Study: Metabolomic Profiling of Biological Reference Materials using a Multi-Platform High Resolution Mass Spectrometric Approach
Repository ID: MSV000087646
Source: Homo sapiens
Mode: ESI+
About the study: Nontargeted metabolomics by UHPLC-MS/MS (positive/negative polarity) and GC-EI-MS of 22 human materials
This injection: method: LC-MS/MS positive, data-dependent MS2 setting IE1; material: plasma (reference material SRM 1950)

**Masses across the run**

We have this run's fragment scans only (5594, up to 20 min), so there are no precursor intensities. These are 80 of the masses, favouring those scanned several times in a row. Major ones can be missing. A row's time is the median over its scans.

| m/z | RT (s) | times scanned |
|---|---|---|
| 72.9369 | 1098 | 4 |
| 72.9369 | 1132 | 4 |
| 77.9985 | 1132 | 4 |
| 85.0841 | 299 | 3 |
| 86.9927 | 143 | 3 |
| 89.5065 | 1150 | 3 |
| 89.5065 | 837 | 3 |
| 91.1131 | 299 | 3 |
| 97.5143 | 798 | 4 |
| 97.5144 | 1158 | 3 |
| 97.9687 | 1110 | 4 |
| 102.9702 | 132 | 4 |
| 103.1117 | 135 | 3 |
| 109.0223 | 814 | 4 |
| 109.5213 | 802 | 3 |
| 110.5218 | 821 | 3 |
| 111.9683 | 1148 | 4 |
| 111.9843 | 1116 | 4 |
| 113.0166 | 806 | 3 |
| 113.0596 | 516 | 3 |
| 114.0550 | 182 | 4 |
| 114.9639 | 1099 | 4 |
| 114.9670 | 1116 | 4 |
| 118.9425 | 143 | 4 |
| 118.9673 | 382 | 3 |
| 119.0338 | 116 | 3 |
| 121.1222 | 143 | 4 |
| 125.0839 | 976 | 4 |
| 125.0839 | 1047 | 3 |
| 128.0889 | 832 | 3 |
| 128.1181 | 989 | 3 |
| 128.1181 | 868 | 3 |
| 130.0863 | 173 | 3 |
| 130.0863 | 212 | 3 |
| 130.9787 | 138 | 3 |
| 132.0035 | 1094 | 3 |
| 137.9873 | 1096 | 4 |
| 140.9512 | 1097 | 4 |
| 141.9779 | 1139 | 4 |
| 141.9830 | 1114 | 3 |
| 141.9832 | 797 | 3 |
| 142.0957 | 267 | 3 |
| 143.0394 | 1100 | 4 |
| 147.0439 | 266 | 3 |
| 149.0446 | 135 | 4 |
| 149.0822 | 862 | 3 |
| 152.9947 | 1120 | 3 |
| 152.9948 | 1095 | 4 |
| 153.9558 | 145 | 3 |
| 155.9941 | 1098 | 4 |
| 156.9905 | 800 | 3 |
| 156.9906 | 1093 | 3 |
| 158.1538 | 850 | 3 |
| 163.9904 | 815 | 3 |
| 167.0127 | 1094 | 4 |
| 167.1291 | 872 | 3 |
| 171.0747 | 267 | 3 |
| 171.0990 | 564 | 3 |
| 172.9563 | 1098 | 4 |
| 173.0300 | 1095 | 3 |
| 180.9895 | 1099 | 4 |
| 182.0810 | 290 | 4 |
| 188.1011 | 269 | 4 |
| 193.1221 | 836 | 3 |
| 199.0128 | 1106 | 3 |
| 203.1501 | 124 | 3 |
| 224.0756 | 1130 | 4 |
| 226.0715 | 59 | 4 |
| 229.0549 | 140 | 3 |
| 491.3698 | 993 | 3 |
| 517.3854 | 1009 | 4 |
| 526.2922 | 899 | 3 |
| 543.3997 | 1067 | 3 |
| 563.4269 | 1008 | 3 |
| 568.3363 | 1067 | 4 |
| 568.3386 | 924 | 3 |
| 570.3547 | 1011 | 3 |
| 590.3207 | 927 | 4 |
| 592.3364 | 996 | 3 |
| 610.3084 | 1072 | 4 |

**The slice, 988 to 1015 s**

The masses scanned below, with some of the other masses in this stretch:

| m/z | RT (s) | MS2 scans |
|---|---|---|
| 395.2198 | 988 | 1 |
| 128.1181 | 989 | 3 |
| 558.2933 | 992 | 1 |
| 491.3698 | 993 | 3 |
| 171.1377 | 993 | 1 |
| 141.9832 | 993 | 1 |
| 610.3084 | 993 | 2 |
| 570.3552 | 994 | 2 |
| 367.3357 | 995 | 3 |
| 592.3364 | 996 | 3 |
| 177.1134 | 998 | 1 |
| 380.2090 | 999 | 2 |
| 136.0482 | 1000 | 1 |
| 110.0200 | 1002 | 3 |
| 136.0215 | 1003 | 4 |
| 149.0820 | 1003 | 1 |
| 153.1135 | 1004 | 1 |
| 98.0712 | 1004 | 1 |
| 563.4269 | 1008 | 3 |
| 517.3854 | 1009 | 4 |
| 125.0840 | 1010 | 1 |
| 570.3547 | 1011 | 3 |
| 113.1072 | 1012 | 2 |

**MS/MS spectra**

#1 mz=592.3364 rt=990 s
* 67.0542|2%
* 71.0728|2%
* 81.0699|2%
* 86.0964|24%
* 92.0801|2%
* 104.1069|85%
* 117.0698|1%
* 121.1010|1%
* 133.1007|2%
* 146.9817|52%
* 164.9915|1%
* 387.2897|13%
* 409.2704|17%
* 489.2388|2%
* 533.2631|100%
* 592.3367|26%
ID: Tentatively the lipid LPC 22:5 (C30H52NO7P, [M+Na]+).
Peak formulas, by exact mass: 592.3367 precursor | 533.2631 C27H43NaO7P+ (loss of C3H9N) | 387.2897 C25H39O3+ | 146.9817 C2H5NaO4P+ | 104.1069 C5H14NO+ | 86.0964 C5H12N+

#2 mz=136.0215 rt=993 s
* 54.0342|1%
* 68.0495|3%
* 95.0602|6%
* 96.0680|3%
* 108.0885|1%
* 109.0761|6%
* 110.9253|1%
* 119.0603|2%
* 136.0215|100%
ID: Ion formula probably C7H6NS+.

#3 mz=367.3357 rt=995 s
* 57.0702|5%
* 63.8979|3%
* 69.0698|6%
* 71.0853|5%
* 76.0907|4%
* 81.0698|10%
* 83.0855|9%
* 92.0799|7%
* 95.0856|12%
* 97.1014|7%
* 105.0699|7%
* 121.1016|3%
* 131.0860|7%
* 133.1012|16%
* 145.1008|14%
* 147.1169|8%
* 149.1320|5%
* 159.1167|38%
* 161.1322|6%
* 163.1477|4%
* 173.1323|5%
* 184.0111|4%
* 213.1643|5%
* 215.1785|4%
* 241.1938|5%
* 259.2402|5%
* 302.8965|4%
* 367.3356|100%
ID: Ion C27H43+, likely [M+H-2H2O]+ of C27H46O2; structure open. Likely class: Steroids and steroid derivatives.
Peak formulas, by exact mass: 367.3356 precursor | 215.1785 C16H23+ | 213.1643 C16H21+ | 173.1323 C13H17+ | 163.1477 C12H19+ | 161.1322 C12H17+ | 159.1167 C12H15+ | 149.1320 C11H17+ | 147.1169 C11H15+ | 145.1008 C11H13+ | 133.1012 C10H13+ | 131.0860 C10H11+ | 121.1016 C9H13+ | 105.0699 C8H9+ | 97.1014 C7H13+ | 95.0856 C7H11+ | 83.0855 C6H11+ | 81.0698 C6H9+ | 71.0853 C5H11+ | 69.0698 C5H9+ | 57.0702 C4H9+

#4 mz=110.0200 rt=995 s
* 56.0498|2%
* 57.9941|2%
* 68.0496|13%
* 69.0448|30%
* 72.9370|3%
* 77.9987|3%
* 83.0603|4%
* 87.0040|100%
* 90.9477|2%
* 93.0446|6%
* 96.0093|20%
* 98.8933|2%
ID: Likely inorganic or metal-containing ion. A better scan would help confirm this.

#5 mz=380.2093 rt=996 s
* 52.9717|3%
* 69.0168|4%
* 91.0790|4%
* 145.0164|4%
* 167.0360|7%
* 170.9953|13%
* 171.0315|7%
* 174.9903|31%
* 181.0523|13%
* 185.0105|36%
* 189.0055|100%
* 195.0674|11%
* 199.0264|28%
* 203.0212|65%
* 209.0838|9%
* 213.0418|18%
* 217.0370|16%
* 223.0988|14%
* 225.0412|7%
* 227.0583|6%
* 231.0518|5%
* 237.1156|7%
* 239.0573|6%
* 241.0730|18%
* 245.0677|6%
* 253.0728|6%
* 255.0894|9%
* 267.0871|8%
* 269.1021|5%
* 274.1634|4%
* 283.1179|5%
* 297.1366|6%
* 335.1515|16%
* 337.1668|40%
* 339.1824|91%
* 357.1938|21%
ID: Likely metal adduct ion.

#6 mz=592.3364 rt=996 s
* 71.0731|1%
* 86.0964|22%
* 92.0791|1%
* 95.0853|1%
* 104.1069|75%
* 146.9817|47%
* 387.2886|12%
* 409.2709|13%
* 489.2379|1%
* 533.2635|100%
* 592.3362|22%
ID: Tentatively the lipid LPC 22:5 (C30H52NO7P, [M+Na]+).
Peak formulas, by exact mass: 592.3362 precursor | 533.2635 C27H43NaO7P+ (loss of C3H9N) | 387.2886 C25H39O3+ | 146.9817 C2H5NaO4P+ | 104.1069 C5H14NO+ | 86.0964 C5H12N+

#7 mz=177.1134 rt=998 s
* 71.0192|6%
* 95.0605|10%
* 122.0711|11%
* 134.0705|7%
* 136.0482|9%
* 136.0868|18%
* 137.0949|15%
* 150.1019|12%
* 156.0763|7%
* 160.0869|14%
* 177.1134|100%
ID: Ion formula C9H13N4+; adduct and structure open.
Peak formulas, by exact mass: 177.1134 precursor | 160.0869 C9H10N3+ (loss of NH3) | 150.1019 C8H12N3+ (loss of HCN) | 137.0949 C7H11N3+• | 136.0868 C7H10N3+ (loss of C2H3N) | 134.0705 C7H8N3+ (loss of C2H5N) | 122.0711 C6H8N3+ (loss of C3H5N) | 95.0605 C5H7N2+ (loss of C4H6N2)

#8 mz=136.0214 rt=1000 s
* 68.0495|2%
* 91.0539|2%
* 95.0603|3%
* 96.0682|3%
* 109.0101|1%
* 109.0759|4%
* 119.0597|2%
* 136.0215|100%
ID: Ion formula probably C7H6NS+.

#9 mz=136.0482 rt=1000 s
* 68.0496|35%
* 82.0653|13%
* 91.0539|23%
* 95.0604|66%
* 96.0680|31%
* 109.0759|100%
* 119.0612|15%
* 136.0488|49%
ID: Ion formula probably C4H7N3NaO+. This ion alone may not settle the call.

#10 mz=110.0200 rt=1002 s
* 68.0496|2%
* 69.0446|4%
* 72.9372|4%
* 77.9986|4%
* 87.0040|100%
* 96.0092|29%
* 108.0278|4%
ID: Likely inorganic or metal-containing ion.

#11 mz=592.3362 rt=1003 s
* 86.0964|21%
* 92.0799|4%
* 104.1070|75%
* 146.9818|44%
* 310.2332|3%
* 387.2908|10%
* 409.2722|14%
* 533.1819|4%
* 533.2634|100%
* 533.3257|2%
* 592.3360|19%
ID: Tentatively the lipid LPC 22:5 (C30H52NO7P, [M+Na]+).
Peak formulas, by exact mass: 592.3360 precursor | 533.2634 C27H43NaO7P+ (loss of C3H9N) | 146.9818 C2H5NaO4P+ | 104.1070 C5H14NO+ | 86.0964 C5H12N+

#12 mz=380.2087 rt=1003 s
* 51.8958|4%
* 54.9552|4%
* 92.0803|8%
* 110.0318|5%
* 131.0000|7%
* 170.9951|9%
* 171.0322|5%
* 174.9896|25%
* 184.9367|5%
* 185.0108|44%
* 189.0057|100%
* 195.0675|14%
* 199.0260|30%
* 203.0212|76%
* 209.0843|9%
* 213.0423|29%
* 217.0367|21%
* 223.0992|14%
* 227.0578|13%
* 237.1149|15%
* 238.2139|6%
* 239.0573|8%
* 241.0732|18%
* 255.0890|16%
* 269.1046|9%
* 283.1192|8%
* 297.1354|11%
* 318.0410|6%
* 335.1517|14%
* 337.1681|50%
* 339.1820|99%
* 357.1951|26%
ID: Likely metal adduct ion.

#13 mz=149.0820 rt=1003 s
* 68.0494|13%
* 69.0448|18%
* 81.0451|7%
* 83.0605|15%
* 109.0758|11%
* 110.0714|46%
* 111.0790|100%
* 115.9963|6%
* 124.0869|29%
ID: Ion formula probably C7H9N4+.

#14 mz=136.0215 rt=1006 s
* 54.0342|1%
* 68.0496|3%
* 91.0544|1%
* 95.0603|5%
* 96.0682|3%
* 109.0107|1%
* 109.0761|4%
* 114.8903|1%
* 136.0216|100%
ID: Ion formula probably C7H6NS+.

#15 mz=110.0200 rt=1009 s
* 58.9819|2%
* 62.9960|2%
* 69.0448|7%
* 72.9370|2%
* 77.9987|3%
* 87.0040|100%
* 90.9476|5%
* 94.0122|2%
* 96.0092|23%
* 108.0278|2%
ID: Likely inorganic or metal-containing ion.

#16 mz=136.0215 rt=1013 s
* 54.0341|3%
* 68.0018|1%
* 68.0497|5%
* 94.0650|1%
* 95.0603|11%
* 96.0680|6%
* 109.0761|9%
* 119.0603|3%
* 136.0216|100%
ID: Ion formula probably C7H6NS+.

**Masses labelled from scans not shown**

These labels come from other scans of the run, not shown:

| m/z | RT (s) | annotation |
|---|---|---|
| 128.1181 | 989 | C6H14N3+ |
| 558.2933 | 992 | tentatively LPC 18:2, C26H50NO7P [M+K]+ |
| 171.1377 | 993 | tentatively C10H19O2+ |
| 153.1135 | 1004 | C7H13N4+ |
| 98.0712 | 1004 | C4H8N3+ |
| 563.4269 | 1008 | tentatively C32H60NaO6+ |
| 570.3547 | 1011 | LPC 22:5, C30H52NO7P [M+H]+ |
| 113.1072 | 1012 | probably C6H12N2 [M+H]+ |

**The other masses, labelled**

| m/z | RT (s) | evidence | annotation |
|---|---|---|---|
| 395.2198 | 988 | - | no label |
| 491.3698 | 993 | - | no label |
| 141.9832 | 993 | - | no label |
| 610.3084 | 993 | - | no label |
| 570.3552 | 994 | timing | probably [M+H]+ of the molecule that gives 592.3364 (tentatively LPC 22:5) |
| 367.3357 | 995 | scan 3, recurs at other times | probably C27H46O2 [M+H-2H2O]+ (perhaps background, or a peak's tail) |
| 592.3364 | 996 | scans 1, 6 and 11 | tentatively LPC 22:5, C30H52NO7P [M+Na]+ |
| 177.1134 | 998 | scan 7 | C9H13N4+ |
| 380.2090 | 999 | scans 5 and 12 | probably a metal adduct ion |
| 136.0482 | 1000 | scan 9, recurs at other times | tentatively C4H7N3NaO+ (perhaps background, or a peak's tail) |
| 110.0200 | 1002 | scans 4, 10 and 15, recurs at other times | probably an inorganic or metal-containing ion (perhaps background, or a peak's tail) |
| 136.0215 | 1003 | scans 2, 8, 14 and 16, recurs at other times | tentatively C7H6NS+ (perhaps background, or a peak's tail) |
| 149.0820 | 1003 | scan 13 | tentatively C7H9N4+ |
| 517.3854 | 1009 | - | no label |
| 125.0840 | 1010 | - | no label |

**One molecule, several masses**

- At 996 s, 2 masses probably come from one molecule, tentatively LPC 22:5 (C30H52NO7P): 592.3364 [M+Na]+ and 570.3552 [M+H]+.